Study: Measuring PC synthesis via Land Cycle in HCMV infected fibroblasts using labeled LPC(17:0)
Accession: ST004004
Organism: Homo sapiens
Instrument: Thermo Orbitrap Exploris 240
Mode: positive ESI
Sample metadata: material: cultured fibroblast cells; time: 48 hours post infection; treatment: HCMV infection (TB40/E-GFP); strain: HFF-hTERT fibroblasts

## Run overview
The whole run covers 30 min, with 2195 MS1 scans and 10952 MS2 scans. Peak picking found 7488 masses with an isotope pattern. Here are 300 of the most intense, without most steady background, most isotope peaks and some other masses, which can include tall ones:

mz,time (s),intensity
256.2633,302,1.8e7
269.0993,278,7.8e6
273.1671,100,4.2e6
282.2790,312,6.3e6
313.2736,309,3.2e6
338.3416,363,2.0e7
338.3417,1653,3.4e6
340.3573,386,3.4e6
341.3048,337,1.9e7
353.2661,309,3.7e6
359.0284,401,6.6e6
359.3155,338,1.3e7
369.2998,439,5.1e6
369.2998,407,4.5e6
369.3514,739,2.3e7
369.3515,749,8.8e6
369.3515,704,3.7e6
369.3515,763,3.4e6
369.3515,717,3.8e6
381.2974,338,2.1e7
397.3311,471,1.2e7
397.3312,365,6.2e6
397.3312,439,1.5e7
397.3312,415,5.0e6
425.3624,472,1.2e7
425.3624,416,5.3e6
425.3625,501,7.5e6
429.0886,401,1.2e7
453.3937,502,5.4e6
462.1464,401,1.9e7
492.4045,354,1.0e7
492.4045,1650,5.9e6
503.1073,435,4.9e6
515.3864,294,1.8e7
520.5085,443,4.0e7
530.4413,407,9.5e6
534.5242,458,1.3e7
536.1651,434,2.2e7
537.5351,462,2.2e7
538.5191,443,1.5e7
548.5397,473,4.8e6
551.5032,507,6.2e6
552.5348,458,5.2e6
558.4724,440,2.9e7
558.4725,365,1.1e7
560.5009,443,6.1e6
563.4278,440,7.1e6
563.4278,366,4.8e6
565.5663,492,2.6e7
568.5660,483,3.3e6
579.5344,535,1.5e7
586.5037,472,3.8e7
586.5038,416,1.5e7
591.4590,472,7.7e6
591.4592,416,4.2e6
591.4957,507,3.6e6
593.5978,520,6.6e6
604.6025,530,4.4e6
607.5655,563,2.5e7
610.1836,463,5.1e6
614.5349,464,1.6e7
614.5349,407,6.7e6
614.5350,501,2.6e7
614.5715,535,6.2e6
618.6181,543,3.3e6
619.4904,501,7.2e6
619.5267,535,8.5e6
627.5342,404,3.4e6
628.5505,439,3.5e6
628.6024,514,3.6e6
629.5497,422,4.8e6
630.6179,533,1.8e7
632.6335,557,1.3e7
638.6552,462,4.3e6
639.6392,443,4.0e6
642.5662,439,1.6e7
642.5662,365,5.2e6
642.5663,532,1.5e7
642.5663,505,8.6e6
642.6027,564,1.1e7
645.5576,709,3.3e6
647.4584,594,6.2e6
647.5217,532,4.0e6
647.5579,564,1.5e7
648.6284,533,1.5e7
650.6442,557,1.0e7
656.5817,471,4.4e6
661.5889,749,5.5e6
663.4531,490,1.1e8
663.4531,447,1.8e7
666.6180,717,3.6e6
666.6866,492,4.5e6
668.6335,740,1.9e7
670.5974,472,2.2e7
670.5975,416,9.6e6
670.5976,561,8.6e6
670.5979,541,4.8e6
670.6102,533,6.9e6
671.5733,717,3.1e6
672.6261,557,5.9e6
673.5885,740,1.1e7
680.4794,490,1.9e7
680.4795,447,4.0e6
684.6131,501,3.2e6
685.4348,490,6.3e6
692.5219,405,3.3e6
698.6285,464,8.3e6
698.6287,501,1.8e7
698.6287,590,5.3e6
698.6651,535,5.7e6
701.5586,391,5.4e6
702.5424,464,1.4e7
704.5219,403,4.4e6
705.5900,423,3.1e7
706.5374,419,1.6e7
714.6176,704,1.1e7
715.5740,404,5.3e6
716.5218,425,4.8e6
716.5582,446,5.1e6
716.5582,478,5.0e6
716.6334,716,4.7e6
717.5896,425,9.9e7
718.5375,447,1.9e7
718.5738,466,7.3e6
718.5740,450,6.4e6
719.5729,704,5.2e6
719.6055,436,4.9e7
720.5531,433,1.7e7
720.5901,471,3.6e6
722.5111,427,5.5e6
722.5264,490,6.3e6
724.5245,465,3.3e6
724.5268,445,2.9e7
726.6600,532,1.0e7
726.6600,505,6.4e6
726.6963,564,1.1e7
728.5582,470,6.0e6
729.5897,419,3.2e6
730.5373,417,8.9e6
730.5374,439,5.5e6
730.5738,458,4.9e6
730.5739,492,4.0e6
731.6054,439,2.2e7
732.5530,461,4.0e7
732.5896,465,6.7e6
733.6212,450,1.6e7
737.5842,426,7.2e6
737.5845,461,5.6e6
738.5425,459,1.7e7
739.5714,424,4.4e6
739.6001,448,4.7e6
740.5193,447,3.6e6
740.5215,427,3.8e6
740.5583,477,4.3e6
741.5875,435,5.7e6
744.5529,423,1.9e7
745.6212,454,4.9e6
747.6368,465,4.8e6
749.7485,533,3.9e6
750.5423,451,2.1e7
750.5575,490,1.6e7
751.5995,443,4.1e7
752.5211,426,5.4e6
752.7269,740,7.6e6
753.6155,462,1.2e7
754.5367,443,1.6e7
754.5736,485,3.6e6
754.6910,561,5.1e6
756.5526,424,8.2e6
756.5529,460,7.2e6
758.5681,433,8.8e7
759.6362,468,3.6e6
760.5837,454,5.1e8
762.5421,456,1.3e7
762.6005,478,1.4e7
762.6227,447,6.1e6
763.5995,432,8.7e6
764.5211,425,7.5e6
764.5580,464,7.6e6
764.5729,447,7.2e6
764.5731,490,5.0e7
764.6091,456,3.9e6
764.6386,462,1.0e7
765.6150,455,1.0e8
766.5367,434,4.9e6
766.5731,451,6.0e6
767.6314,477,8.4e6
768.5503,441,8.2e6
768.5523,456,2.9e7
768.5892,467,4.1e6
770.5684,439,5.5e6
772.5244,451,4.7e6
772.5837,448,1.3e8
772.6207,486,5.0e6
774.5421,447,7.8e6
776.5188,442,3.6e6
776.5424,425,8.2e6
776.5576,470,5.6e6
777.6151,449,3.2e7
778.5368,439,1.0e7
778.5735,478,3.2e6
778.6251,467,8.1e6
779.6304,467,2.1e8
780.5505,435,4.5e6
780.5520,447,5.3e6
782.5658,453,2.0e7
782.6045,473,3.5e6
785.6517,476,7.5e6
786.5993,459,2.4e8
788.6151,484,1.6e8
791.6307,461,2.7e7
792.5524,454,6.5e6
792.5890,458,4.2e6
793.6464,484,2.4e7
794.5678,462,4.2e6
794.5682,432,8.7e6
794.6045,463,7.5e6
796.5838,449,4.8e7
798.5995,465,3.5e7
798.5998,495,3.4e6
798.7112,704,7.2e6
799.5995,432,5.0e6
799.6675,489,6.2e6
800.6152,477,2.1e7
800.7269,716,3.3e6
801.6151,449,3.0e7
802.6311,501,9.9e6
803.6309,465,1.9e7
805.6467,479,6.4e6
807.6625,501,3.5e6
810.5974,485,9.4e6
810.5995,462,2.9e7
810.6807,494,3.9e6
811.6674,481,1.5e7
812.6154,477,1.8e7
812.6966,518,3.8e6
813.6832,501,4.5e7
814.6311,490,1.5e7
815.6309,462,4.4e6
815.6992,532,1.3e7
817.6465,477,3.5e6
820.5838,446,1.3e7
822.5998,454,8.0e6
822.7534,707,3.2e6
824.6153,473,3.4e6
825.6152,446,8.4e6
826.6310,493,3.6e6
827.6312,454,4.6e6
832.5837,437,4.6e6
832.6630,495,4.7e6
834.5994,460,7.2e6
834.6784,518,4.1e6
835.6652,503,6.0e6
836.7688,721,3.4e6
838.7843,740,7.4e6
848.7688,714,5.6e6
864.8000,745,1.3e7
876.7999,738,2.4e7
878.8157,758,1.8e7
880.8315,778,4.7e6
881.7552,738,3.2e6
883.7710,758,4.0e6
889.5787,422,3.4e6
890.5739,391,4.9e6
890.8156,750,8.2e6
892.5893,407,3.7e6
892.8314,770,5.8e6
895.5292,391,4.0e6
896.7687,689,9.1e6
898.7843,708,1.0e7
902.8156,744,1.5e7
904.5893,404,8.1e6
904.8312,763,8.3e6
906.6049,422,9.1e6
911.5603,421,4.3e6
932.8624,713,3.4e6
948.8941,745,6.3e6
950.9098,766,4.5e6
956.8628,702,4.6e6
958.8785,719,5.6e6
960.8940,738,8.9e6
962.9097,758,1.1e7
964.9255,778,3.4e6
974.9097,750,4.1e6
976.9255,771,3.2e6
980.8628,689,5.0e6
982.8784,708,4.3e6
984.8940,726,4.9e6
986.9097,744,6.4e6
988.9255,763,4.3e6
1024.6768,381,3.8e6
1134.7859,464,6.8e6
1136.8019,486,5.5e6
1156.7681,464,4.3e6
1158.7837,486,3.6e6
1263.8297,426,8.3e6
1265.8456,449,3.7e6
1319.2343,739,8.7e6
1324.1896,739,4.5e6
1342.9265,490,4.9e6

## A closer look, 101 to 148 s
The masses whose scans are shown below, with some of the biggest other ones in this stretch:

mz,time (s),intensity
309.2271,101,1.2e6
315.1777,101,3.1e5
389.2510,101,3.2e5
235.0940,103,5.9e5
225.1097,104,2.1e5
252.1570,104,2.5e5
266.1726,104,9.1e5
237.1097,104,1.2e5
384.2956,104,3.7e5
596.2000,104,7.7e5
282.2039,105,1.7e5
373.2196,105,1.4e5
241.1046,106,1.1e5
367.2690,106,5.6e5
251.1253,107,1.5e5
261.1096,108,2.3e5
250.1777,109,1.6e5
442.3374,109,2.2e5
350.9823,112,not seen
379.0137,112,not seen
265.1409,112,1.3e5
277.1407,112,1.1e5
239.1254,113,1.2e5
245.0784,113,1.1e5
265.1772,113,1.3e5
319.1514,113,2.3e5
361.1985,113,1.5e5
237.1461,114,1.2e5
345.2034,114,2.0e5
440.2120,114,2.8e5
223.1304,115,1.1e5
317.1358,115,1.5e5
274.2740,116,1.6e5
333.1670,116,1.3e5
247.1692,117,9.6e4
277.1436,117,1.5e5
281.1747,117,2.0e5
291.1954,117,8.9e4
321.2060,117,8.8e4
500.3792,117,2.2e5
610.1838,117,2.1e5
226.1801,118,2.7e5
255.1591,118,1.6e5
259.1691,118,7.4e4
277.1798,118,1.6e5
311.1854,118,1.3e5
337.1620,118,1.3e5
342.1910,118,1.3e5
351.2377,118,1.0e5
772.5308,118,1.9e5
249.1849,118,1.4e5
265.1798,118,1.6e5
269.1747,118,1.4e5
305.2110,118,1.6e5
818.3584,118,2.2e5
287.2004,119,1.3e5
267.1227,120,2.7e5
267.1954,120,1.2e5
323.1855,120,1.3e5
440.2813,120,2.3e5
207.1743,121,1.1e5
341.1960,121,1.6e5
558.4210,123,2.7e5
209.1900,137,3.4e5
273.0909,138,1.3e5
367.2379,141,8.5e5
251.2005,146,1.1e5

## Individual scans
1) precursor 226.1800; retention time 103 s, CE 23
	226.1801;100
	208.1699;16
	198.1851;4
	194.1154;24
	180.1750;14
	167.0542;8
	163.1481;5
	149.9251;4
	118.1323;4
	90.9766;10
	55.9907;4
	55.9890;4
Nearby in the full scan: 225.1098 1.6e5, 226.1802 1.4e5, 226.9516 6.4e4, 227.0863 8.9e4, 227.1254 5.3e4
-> The ion is C13H24NO2+. A better scan would help confirm this.

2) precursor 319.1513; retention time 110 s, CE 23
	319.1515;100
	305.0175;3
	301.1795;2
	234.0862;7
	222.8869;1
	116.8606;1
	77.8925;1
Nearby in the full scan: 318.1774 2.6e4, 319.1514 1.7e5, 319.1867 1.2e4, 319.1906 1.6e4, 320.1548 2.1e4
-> Ion formula probably C16H24NaO5+. A better scan would help confirm this.

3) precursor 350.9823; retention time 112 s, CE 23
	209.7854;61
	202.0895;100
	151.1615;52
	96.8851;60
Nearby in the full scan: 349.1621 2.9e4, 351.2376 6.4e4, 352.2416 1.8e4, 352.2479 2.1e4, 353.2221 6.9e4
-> Reads as inorganic or metal-containing ion. A better scan would help confirm this. Estimated probability 0.78.

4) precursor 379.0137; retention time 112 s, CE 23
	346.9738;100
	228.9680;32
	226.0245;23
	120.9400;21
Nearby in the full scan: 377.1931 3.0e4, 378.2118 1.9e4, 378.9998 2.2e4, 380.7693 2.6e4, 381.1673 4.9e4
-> Reads as inorganic or metal-containing ion. Estimated probability 0.65.

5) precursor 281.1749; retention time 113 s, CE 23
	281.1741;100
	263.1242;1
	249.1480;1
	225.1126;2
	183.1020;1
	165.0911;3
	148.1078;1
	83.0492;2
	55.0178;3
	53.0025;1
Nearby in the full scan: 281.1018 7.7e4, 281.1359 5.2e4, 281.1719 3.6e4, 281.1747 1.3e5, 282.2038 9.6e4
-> Ion formula probably C16H25O4+. Estimated probability 0.68. The spectrum may be mixed.
Annotated peaks: m/z 53.0025 C3HO+; m/z 55.0178 C3H3O+; m/z 83.0492 C5H7O+ (C11H18O3 lost); m/z 165.0911 C10H13O2+ (C6H12O2 lost); m/z 183.1020 C10H15O3+ (C6H10O lost); m/z 225.1126 C12H17O4+ (C4H8 lost); m/z 249.1480 C15H21O3+ (CH4O lost); m/z 281.1741 precursor

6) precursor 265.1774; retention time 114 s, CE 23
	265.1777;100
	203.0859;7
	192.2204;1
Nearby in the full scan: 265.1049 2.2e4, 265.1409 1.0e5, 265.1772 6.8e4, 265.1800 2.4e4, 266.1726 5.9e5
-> Ion formula probably C14H26NaO3+. This ion alone may not settle the call. The spectrum may be mixed.

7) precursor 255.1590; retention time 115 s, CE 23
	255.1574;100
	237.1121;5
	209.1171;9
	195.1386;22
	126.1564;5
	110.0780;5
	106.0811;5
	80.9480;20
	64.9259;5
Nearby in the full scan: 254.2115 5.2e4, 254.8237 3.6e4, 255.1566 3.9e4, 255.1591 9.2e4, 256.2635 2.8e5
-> Mass differences fit C2H6O to 209.1171, C2H4O2 to 195.1386. The spectrum may be mixed.

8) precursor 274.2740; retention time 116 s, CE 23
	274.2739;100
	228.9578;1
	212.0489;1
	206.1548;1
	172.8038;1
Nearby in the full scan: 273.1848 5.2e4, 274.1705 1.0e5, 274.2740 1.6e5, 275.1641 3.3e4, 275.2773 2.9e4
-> Ion formula probably C16H36NO2+.

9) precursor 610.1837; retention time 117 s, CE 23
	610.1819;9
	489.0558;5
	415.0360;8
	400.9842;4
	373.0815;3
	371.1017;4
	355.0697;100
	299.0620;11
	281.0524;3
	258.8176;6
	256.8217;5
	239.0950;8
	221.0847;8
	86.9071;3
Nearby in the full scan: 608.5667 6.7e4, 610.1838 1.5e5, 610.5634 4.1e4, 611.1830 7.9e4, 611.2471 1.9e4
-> Reads as siloxane background ion. Estimated probability 0.95.

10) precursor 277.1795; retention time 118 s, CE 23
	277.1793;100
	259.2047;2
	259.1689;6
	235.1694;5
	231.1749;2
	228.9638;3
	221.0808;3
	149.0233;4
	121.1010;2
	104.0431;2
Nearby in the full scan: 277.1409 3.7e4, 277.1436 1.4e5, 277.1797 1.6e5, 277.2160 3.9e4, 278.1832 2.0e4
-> The ion is C17H25O3+. Estimated probability 0.94.
Annotated peaks: m/z 121.1010 C9H13+ (C8H12O3 lost); m/z 149.0233 C8H5O3+ (C9H20 lost); m/z 231.1749 C16H23O+ (CH2O2 lost); m/z 235.1694 C15H23O2+ (C2H2O lost); m/z 259.1689 C17H23O2+ (H2O lost); m/z 277.1793 precursor
Chance of each structure for C17H24O3 [M+H]+: 0.11 C=C1CC(C(C)=O)(C(C)=O)C2CC1C(C)(C)C(=O)C2C; 0.89 not listed

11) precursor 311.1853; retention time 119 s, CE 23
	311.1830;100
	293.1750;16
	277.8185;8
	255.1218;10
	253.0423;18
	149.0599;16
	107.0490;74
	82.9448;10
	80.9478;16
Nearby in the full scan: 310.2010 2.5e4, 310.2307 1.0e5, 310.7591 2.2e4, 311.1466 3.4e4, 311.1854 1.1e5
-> Mass differences fit H2O to 293.1750, C4H8 to 255.1218. Formula candidates: C17H27O5+ 0.92. If right, neutral C17H26O5, [M+H]+. Under C17H27O5+: fragment formulas: 293.1750 C17H25O4+, 255.1218 C13H19O5+, 149.0599 C9H9O2+, 107.0490 C7H7O+.

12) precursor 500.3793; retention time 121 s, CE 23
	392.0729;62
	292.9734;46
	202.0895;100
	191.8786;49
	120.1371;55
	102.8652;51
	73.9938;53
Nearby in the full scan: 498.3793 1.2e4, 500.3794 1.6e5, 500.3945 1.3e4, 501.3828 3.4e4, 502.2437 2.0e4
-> The ion is C24H54NO9+. A better scan would help confirm this. Some main peaks are unassigned, so the spectrum may be mixed.

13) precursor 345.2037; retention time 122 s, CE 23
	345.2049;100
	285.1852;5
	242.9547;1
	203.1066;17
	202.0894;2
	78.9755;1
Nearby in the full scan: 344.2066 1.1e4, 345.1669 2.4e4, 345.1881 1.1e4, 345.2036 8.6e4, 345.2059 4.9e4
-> Formula candidates: C19H30NaO4+ 0.09. The spectrum may be mixed.

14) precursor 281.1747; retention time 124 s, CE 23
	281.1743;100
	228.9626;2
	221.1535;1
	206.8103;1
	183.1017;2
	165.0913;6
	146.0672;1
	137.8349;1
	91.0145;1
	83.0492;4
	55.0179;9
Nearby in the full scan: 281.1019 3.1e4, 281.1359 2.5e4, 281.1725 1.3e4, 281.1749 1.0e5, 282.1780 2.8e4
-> Ion formula probably C16H25O4+. Estimated probability 0.68. The spectrum may be mixed.
Annotated peaks: m/z 55.0179 C3H3O+; m/z 83.0492 C5H7O+ (C11H18O3 lost); m/z 165.0913 C10H13O2+ (C6H12O2 lost); m/z 183.1017 C10H15O3+ (C6H10O lost); m/z 221.1535 C14H21O2+ (C2H4O2 lost); m/z 281.1743 precursor

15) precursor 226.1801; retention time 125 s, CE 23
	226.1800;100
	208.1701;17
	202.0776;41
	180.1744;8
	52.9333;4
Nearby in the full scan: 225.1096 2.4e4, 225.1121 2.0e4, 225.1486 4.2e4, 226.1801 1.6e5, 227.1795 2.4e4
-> Ion formula probably C13H24NO2+.

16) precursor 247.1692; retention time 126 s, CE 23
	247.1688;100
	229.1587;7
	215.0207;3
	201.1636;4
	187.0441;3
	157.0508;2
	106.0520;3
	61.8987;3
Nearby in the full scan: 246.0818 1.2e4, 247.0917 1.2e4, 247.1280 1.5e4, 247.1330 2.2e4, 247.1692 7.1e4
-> Ion formula probably C16H23O2+.

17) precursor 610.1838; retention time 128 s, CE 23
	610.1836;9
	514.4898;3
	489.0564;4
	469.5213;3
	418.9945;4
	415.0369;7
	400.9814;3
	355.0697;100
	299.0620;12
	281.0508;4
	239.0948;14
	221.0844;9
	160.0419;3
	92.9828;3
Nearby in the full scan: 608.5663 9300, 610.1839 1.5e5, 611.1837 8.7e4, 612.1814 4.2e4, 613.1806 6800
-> Reads as siloxane background ion. Estimated probability 0.95.

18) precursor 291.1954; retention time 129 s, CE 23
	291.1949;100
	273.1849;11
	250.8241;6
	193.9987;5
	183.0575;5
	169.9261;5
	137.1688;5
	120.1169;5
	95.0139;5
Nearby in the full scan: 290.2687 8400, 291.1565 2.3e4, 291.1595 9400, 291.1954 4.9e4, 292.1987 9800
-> The ion is C18H27O3+.

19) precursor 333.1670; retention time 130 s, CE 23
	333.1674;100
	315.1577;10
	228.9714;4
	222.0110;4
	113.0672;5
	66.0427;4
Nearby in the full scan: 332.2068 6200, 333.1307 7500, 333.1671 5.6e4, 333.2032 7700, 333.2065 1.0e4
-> Ion formula probably C17H26NaO5+.

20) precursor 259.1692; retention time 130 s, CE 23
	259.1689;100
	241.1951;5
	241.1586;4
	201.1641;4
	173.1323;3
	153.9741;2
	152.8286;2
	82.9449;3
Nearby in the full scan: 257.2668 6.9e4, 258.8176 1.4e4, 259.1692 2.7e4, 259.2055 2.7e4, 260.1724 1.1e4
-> Ion formula probably C17H23O2+. The spectrum may be mixed.

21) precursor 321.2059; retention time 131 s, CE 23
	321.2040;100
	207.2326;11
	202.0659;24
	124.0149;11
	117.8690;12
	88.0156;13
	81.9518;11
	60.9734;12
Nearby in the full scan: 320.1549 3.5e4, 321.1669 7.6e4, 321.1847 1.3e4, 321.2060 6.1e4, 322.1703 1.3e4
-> Ion formula probably C19H29O4+. This ion alone may not settle the call. The spectrum may be mixed.

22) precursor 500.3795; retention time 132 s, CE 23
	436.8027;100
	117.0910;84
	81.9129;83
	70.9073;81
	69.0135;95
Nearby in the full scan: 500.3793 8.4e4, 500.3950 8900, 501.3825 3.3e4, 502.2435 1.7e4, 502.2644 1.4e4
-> Ion formula probably C24H54NO9+. A better scan would help confirm this.

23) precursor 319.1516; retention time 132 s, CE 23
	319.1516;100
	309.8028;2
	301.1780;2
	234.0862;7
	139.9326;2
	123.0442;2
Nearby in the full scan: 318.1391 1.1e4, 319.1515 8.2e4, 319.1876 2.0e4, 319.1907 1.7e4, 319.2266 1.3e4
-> Ion formula probably C16H24NaO5+. Estimated probability 0.52.
Annotated peaks: m/z 123.0442 C7H7O2+ (C9H17NaO3 lost); m/z 234.0862 C11H15NaO4+•; m/z 319.1516 precursor

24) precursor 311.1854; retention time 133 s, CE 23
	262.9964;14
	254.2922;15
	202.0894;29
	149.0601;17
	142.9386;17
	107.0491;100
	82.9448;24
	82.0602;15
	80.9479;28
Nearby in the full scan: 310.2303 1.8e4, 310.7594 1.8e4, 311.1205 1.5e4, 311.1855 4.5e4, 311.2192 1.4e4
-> Ion formula probably C17H27O5+. This ion alone may not settle the call. The spectrum may be mixed.

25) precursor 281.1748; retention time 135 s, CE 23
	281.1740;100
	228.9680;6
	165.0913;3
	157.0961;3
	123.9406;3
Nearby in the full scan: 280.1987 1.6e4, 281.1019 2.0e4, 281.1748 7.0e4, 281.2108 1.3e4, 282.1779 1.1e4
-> Ion formula probably C16H25O4+.

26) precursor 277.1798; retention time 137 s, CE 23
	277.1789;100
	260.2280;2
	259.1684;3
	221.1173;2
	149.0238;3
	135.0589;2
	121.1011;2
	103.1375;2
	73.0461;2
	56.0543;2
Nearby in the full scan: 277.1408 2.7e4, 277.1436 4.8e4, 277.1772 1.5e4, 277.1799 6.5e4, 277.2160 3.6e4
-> Ion formula probably C17H25O3+. Estimated probability 0.86. The spectrum may be mixed.
Annotated peaks: m/z 121.1011 C9H13+ (C8H12O3 lost); m/z 149.0238 C8H5O3+ (C9H20 lost); m/z 221.1173 C13H17O3+ (C4H8 lost); m/z 259.1684 C17H23O2+ (H2O lost); m/z 277.1789 precursor
Chance of each structure for C17H24O3 [M+H]+: 0.14 CC1CCC2C(C1)OC(c1ccccc1O)CC2(C)O; 0.86 not listed

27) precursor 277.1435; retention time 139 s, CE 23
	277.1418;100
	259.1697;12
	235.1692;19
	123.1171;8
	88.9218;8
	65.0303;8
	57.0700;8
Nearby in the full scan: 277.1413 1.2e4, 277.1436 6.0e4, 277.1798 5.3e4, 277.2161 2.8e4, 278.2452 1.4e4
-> Ion formula probably C16H21O4+. This spectrum alone may not be enough to confirm it. The spectrum may be mixed.

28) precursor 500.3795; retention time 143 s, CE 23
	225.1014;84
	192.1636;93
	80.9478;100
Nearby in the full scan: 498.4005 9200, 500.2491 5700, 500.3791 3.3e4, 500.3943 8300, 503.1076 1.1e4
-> Ion formula probably C24H54NO9+. A better scan would help confirm this.

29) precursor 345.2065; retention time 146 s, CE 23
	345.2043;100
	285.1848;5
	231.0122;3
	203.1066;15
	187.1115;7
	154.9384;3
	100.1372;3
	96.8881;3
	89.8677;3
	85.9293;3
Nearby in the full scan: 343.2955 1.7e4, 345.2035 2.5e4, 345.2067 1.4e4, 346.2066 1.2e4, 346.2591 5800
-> Mass differences fit C2H4O2 to 285.1848. Formula candidates: C21H29O4+ 0.23.

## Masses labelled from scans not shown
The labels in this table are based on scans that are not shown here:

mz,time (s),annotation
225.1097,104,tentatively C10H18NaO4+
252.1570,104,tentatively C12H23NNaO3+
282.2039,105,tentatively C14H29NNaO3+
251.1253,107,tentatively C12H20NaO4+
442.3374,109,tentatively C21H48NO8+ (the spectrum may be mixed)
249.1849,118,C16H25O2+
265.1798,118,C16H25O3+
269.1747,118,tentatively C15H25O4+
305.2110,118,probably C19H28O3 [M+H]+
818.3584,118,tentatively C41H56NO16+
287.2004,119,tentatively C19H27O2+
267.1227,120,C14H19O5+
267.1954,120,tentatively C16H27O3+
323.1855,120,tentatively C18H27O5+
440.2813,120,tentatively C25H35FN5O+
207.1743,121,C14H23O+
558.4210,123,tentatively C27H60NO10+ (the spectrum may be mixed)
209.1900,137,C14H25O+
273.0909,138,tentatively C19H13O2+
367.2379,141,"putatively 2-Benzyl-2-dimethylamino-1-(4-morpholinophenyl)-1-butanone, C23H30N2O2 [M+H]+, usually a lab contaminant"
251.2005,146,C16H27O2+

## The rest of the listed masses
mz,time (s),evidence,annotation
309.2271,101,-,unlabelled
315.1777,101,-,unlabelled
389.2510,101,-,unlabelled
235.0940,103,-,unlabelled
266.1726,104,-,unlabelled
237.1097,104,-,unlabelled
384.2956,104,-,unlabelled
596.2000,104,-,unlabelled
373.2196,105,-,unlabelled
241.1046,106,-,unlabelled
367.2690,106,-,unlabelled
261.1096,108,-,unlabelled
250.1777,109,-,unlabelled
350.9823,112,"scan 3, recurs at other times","probably an inorganic or metal-containing ion (not in the survey scan, so doubtful) (perhaps background, or a peak's tail)"
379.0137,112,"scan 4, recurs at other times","probably an inorganic or metal-containing ion (not in the survey scan, so doubtful) (perhaps background, or a peak's tail)"
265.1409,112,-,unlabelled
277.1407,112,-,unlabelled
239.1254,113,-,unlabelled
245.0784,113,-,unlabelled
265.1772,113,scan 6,tentatively C14H26NaO3+ (the spectrum may be mixed)
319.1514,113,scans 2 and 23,tentatively C16H24NaO5+
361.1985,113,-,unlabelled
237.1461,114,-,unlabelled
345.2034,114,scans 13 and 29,unlabelled
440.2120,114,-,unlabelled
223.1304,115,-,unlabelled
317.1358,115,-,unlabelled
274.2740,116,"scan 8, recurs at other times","tentatively C16H36NO2+ (perhaps background, or a peak's tail)"
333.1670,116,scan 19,tentatively C17H26NaO5+
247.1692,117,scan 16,tentatively C16H23O2+
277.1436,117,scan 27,tentatively C16H21O4+ (the spectrum may be mixed)
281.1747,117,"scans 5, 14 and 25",tentatively C16H25O4+ (the spectrum may be mixed)
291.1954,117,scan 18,probably C18H27O3+
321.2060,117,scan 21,tentatively C19H29O4+ (the spectrum may be mixed)
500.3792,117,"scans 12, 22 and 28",probably C24H54NO9+ (the spectrum may be mixed)
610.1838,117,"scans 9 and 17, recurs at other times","probably a siloxane background ion (perhaps background, or a peak's tail)"
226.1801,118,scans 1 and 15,probably C13H24NO2+
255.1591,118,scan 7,unlabelled
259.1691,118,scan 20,tentatively C17H23O2+ (the spectrum may be mixed)
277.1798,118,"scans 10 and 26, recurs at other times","C17H25O3+ (perhaps background, or a peak's tail)"
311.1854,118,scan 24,tentatively C17H27O5+ (the spectrum may be mixed)
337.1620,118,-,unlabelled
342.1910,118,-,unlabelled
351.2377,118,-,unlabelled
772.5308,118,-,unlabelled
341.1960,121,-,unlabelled